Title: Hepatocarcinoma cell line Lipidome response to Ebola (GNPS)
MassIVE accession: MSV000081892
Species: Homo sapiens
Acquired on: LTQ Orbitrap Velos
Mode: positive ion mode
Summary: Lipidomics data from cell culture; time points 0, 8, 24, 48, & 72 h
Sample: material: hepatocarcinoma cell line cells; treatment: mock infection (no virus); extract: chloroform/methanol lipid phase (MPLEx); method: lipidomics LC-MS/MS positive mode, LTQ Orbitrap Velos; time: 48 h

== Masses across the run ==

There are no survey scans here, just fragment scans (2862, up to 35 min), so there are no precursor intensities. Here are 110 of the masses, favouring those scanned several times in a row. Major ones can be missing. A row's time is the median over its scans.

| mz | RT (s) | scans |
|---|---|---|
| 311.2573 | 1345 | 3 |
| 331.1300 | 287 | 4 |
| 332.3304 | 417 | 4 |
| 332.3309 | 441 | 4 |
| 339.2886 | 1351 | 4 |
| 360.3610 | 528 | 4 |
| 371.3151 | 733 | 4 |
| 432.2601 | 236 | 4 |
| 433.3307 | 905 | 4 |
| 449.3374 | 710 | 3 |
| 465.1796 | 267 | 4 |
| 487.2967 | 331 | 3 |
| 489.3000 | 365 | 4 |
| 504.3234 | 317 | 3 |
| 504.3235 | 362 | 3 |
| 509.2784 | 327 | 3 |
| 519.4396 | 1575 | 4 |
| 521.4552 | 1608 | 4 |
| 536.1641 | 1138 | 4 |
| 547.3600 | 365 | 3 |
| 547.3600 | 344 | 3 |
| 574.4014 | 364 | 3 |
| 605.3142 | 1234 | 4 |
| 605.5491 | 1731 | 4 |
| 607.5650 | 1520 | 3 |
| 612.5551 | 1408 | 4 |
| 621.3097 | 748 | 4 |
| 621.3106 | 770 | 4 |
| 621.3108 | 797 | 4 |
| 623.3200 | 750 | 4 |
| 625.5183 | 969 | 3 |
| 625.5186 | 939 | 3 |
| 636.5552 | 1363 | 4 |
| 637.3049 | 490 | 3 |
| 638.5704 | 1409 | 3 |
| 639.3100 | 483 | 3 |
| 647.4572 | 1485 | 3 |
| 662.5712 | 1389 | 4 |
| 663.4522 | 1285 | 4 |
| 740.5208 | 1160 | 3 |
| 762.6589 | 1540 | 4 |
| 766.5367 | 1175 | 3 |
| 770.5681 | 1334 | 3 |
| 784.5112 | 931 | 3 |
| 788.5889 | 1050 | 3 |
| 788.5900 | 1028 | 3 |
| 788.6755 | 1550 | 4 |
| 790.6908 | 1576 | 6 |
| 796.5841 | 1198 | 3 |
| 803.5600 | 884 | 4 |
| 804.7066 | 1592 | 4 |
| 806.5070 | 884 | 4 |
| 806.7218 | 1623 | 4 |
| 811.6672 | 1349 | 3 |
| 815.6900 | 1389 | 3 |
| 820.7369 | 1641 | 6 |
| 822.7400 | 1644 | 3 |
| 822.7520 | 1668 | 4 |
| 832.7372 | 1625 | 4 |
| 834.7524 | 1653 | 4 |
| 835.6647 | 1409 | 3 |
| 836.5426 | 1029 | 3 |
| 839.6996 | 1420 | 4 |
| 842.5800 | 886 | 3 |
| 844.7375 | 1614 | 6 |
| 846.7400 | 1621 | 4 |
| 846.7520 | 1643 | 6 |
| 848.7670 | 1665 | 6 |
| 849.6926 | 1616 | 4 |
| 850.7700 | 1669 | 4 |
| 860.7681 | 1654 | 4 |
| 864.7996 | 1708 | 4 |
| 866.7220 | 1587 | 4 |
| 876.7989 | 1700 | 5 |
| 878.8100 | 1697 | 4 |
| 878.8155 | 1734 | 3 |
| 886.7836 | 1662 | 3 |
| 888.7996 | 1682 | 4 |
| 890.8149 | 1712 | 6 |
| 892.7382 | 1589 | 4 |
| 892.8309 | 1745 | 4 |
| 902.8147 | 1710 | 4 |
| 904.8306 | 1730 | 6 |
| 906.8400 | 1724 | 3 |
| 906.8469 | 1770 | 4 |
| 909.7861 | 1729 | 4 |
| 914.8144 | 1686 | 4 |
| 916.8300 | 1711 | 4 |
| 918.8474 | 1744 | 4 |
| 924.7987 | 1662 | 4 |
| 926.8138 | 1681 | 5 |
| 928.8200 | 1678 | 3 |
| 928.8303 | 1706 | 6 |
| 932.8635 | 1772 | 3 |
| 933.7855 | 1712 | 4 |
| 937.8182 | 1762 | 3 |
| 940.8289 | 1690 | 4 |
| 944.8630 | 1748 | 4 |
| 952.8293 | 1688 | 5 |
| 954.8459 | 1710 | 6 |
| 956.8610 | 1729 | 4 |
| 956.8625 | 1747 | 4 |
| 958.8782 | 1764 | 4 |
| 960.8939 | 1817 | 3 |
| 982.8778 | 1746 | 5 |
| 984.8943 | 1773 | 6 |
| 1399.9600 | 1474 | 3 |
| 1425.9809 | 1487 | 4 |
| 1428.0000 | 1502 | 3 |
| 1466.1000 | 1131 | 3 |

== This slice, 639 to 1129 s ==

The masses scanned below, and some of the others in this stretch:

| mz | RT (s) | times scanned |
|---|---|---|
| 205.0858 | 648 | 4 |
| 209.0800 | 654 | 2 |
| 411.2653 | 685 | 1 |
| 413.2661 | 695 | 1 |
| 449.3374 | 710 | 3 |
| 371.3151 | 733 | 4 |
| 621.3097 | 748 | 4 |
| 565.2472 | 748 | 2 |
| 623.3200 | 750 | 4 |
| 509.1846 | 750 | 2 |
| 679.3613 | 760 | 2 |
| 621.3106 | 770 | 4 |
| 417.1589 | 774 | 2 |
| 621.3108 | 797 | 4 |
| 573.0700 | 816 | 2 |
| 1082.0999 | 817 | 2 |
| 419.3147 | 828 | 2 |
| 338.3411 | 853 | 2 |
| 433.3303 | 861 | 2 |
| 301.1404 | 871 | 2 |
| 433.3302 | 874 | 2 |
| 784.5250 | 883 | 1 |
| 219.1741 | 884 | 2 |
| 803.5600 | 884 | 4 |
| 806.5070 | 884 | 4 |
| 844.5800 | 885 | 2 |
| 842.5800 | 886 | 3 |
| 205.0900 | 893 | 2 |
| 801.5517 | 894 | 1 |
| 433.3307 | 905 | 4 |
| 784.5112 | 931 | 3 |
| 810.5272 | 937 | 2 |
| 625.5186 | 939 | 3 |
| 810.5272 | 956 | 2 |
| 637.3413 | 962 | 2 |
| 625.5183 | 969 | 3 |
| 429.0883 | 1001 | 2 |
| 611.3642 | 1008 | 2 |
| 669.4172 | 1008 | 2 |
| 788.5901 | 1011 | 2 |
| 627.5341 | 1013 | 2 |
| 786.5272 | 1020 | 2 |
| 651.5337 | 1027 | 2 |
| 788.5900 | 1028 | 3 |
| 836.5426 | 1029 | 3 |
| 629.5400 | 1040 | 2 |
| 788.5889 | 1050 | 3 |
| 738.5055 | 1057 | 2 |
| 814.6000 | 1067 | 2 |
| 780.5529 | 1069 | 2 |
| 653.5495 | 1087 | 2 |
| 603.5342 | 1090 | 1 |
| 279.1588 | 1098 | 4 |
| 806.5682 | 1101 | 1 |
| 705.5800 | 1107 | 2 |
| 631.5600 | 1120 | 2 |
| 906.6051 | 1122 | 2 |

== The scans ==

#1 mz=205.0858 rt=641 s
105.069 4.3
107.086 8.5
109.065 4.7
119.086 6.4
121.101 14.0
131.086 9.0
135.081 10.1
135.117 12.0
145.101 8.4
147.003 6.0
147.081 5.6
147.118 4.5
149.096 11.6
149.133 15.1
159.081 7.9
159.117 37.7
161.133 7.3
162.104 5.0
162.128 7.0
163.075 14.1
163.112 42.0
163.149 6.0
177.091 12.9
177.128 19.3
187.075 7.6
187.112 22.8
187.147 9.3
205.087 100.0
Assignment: Ion formula probably C12H13O3+. A better scan would help confirm this.

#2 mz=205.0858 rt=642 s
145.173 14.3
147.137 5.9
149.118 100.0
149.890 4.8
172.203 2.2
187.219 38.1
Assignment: Ion formula probably C12H13O3+. A better scan would help confirm this. Some main peaks are unassigned, so the spectrum may be mixed.

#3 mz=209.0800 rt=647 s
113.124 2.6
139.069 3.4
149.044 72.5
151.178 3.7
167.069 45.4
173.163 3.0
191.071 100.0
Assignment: Ion formula probably C11H13O4+.

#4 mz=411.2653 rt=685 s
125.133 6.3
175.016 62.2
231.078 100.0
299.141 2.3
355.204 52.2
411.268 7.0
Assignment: Ion formula probably C23H40O4P+.
Peak assignments:
411.268 C23H40O4P+ precursor
355.204 C19H32O4P+
231.078 C10H16O4P+
175.016 C6H8O4P+
125.133 C9H17+
Candidates for C23H39O4P [M+H]+, with the chance of each:
CCCCOP(=O)(OCCCC)Oc1ccc(C2CCC(CCC)CC2)cc1 (in silico), p=16%
something else, p=84%

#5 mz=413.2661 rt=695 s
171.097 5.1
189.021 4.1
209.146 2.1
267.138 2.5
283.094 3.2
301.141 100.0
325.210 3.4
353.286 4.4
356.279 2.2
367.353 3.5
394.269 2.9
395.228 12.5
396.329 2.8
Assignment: Tentatively Dioctyl Phthalate, CCCCCCCCOC(=O)c1ccccc1C(=O)OCCCCCCCC or a related isomer (C24H38O4, [M+Na]+). Likely class: Benzene and substituted derivatives.
Peak assignments:
301.141 C16H22NaO4+

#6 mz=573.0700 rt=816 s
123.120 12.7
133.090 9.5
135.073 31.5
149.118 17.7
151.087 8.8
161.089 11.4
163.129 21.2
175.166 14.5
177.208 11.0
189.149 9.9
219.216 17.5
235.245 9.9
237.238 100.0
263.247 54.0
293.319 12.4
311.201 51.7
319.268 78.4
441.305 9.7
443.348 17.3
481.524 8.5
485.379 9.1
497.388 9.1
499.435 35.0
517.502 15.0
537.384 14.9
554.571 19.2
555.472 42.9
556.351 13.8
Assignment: Small ions: 151.087 C8H11N2O+, 149.118 C7H17O3+. Formula: undetermined. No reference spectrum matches.

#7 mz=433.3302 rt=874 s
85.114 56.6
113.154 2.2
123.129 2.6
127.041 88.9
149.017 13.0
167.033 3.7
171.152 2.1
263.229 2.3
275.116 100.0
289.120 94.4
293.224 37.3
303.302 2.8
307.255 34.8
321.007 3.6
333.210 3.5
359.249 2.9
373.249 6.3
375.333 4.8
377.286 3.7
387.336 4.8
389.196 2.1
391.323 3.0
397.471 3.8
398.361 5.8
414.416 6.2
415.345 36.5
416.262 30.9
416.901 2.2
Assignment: Ion formula probably C27H45O4+. A better scan would help confirm this. Some main peaks are unassigned, so the spectrum may be mixed.

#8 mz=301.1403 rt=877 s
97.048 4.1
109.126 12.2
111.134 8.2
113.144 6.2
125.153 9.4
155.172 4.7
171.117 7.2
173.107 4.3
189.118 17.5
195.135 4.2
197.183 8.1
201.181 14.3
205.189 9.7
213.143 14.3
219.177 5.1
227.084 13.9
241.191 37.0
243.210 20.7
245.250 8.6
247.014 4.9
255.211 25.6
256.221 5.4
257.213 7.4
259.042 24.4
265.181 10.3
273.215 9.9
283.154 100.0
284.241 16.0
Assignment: Composition C16H22NaO4+; not identified further. This ion alone may not settle the call. Some main peaks are unassigned, so the spectrum may be mixed.

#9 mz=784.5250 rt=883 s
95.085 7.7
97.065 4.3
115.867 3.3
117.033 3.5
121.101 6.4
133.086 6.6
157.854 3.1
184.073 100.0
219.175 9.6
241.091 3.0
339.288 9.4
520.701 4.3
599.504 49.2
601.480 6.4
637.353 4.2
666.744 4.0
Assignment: Small ions: 133.086 C6H13O3+, 121.101 C9H13+, 95.085 C7H11+. Formula: undetermined. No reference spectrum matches.

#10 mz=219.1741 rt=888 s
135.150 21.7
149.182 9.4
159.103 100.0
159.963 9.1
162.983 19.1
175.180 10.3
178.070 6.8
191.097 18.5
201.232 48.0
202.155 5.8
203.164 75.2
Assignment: Ion formula probably C15H23O+. A better scan would help confirm this. Some main peaks are unassigned, so the spectrum may be mixed.

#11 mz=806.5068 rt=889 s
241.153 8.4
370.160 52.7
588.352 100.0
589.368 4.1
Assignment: Likely formula C48H69N3O6 ([M+Na]+, ion C48H69N3NaO6+). Likely class: Benzene and substituted derivatives. A better scan would help confirm this.
Peak assignments:
588.352 C34H49N2NaO5+•
370.160 C28H20N+
241.153 C10H22N2NaO3+

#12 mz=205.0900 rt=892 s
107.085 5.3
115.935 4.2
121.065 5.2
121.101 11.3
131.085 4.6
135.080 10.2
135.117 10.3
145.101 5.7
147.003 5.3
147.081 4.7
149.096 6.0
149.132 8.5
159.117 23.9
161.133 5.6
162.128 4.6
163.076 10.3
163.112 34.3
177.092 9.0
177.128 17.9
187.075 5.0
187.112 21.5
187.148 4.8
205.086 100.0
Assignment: Small ions: 145.101 C11H13+, 131.085 C10H11+. Formula: undetermined. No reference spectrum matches.

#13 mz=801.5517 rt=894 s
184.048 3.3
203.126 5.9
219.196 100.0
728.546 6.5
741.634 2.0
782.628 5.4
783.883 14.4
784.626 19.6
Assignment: Ion formula probably C48H73N4O6+. This ion alone may not settle the call.
Peak assignments:
219.196 C12H27O3+

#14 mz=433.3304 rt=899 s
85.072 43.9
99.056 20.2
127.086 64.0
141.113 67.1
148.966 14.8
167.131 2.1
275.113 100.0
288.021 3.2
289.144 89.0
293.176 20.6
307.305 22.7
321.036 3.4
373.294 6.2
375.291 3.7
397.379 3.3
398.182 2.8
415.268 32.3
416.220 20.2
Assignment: Ion formula probably C27H45O4+. A better scan would help confirm this. Some main peaks are unassigned, so the spectrum may be mixed.

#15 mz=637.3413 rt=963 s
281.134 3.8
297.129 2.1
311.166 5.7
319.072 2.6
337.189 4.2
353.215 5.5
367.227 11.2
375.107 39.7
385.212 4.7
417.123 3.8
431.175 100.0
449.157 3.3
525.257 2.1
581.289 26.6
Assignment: C36H42FN8O2+ fits the precursor's mass; [M+H]+ of C36H41FN8O2. Structure not assigned.
Peak assignments:
581.289 C33H36FN7O2+•
385.212 C23H25N6+
375.107 C26H14FNO+•
367.227 C17H28FN6O2+
353.215 C21H26FN4+
311.166 C18H20FN4+

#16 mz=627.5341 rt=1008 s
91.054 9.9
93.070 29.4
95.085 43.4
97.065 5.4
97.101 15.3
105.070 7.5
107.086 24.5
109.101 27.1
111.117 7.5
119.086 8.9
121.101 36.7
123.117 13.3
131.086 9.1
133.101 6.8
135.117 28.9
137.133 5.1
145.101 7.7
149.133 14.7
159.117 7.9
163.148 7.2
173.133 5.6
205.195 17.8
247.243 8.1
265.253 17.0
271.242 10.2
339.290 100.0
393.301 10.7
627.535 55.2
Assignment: Likely formula C41H72O5 ([M+H-H2O]+, ion C41H71O4+). Likely class: Glycerolipids.
Peak assignments:
627.535 C41H71O4+ precursor
393.301 C24H41O4+
339.290 C21H39O3+
271.242 C20H31+
265.253 C18H33O+
247.243 C18H31+
205.195 C15H25+
173.133 C13H17+
163.148 C12H19+
159.117 C12H15+
149.133 C11H17+
145.101 C11H13+
137.133 C10H17+
135.117 C10H15+
133.101 C10H13+
131.086 C10H11+
123.117 C9H15+
121.101 C9H13+
119.086 C9H11+
111.117 C8H15+
109.101 C8H13+
107.086 C8H11+
105.070 C8H9+
97.101 C7H13+
97.065 C6H9O+
95.085 C7H11+
93.070 C7H9+
91.054 C7H7+

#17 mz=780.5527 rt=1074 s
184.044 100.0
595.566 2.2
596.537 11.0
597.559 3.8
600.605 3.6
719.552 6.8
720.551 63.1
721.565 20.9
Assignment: Ion formula probably C44H79NO8P+. Likely class: Glycerophospholipids.

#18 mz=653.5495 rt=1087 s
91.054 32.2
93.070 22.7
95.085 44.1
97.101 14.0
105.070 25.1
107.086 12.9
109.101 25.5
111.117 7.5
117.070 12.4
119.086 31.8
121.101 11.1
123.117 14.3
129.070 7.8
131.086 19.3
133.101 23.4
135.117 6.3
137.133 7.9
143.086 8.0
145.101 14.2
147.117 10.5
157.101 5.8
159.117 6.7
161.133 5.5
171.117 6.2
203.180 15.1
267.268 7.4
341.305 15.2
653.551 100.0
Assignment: Composition C43H73O4+; not identified further. Likely class: Glycerolipids.
Peak assignments:
653.551 C43H73O4+ precursor
341.305 C21H41O3+
267.268 C18H35O+
203.180 C15H23+
171.117 C13H15+
161.133 C12H17+
159.117 C12H15+
157.101 C12H13+
147.117 C11H15+
145.101 C11H13+
143.086 C11H11+
137.133 C10H17+
135.117 C10H15+
133.101 C10H13+
131.086 C10H11+
129.070 C10H9+
123.117 C9H15+
121.101 C9H13+
119.086 C9H11+
117.070 C9H9+
111.117 C8H15+
109.101 C8H13+
107.086 C8H11+
105.070 C8H9+
97.101 C7H13+
95.085 C7H11+
93.070 C7H9+
91.054 C7H7+

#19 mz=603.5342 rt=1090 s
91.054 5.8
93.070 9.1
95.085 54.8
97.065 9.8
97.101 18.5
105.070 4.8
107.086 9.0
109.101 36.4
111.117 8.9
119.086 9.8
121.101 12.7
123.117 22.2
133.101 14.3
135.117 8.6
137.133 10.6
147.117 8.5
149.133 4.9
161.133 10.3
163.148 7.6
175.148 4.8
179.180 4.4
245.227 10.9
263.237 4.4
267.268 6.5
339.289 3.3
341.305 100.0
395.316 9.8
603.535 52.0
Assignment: Likely formula C39H72O5 ([M+H-H2O]+, ion C39H71O4+). Likely class: Glycerolipids.
Peak assignments:
603.535 C39H71O4+ precursor
395.316 C24H43O4+
341.305 C21H41O3+
267.268 C18H35O+
263.237 C18H31O+
245.227 C18H29+
179.180 C13H23+
175.148 C13H19+
163.148 C12H19+
161.133 C12H17+
149.133 C11H17+
147.117 C11H15+
137.133 C10H17+
135.117 C10H15+
133.101 C10H13+
123.117 C9H15+
121.101 C9H13+
119.086 C9H11+
111.117 C8H15+
109.101 C8H13+
107.086 C8H11+
105.070 C8H9+
97.101 C7H13+
97.065 C6H9O+
95.085 C7H11+
93.070 C7H9+
91.054 C7H7+

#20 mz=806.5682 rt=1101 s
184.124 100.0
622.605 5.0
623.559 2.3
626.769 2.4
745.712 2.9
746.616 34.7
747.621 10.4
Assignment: Ion formula probably C46H81NO8P+.

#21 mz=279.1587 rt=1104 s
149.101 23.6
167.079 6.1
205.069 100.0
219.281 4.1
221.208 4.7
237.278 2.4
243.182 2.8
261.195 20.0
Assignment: Composition C16H23O4+; not identified further. A better scan would help confirm this. Some main peaks are unassigned, so the spectrum may be mixed.

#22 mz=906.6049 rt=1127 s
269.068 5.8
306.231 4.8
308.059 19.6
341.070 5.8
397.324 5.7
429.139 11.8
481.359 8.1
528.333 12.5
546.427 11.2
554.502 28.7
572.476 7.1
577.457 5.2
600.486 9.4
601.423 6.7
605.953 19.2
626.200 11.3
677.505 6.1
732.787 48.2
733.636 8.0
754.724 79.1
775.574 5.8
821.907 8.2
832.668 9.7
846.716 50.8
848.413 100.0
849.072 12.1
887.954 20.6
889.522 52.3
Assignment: Ion formula probably C47H89NO13P+. Some main peaks are unassigned, so the spectrum may be mixed.

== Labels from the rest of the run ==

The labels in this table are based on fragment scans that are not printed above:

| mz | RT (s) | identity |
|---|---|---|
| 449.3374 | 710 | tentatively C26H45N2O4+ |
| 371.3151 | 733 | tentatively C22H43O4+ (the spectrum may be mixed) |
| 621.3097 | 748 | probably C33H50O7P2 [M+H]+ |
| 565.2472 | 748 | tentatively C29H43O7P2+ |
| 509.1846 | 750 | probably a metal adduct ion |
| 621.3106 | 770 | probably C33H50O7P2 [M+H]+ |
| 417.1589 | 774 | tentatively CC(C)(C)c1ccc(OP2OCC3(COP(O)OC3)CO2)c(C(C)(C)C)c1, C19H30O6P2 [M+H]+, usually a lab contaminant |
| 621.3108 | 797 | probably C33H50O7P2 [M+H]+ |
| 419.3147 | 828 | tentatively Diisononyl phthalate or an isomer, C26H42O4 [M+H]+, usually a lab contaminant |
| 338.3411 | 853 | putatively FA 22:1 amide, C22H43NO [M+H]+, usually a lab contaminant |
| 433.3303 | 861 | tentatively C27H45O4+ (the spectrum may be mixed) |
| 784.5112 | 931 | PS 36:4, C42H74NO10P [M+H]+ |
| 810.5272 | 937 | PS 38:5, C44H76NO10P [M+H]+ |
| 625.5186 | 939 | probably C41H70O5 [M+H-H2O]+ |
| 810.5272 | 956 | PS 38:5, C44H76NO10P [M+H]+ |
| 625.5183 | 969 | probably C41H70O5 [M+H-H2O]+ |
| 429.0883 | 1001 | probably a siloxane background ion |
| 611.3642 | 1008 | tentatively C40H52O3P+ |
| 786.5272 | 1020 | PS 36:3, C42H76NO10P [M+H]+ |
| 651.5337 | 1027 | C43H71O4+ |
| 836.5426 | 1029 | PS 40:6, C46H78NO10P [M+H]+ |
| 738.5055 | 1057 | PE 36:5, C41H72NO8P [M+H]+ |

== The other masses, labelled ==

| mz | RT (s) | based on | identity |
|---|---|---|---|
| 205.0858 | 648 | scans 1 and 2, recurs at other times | tentatively C12H13O3+ (perhaps background, or a peak's tail) |
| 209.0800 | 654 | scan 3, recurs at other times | tentatively C11H13O4+ (perhaps background, or a peak's tail) |
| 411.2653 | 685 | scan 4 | tentatively C23H40O4P+ |
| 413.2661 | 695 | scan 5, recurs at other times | tentatively Dioctyl Phthalate or an isomer, C24H38O4 [M+Na]+, usually a lab contaminant (perhaps background, or a peak's tail) |
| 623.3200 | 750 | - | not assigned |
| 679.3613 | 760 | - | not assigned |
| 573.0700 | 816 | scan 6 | not assigned |
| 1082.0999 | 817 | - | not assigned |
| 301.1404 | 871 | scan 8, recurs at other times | probably C16H22NaO4+ (the spectrum may be mixed) (perhaps background, or a peak's tail) |
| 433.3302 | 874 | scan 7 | tentatively C27H45O4+ (the spectrum may be mixed) |
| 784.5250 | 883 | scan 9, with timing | probably [M+H]+ of the molecule that gives 806.5070 (C48H69N3O6) |
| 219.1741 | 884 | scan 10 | tentatively C15H23O+ (the spectrum may be mixed) |
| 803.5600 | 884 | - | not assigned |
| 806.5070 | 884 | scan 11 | probably C48H69N3O6 [M+Na]+ |
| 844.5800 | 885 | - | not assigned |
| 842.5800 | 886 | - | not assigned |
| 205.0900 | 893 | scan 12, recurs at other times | not assigned (perhaps background, or a peak's tail) |
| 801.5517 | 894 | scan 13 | tentatively C48H73N4O6+ |
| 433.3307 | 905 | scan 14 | tentatively C27H45O4+ (the spectrum may be mixed) |
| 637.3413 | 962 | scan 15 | probably C36H41FN8O2 [M+H]+ |
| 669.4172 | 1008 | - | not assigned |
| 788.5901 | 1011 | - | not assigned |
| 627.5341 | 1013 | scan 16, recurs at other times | probably C41H72O5 [M+H-H2O]+ (perhaps background, or a peak's tail) |
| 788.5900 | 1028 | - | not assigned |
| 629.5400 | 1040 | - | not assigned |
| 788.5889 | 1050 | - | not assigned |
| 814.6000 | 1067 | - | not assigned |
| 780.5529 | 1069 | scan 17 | tentatively C44H79NO8P+ |
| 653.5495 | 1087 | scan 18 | C43H73O4+ |
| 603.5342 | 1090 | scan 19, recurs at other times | probably C39H72O5 [M+H-H2O]+ (perhaps background, or a peak's tail) |
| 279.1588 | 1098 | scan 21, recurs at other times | probably C16H23O4+ (the spectrum may be mixed) (perhaps background, or a peak's tail) |
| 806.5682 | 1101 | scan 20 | tentatively C46H81NO8P+ |
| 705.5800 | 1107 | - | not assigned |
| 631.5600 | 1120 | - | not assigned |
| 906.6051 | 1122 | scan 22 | tentatively C47H89NO13P+ (the spectrum may be mixed) |

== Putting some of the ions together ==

- At 884 s, 2 masses probably come from one molecule, C48H69N3O6: 806.5070 [M+Na]+ and 784.5250 [M+H]+.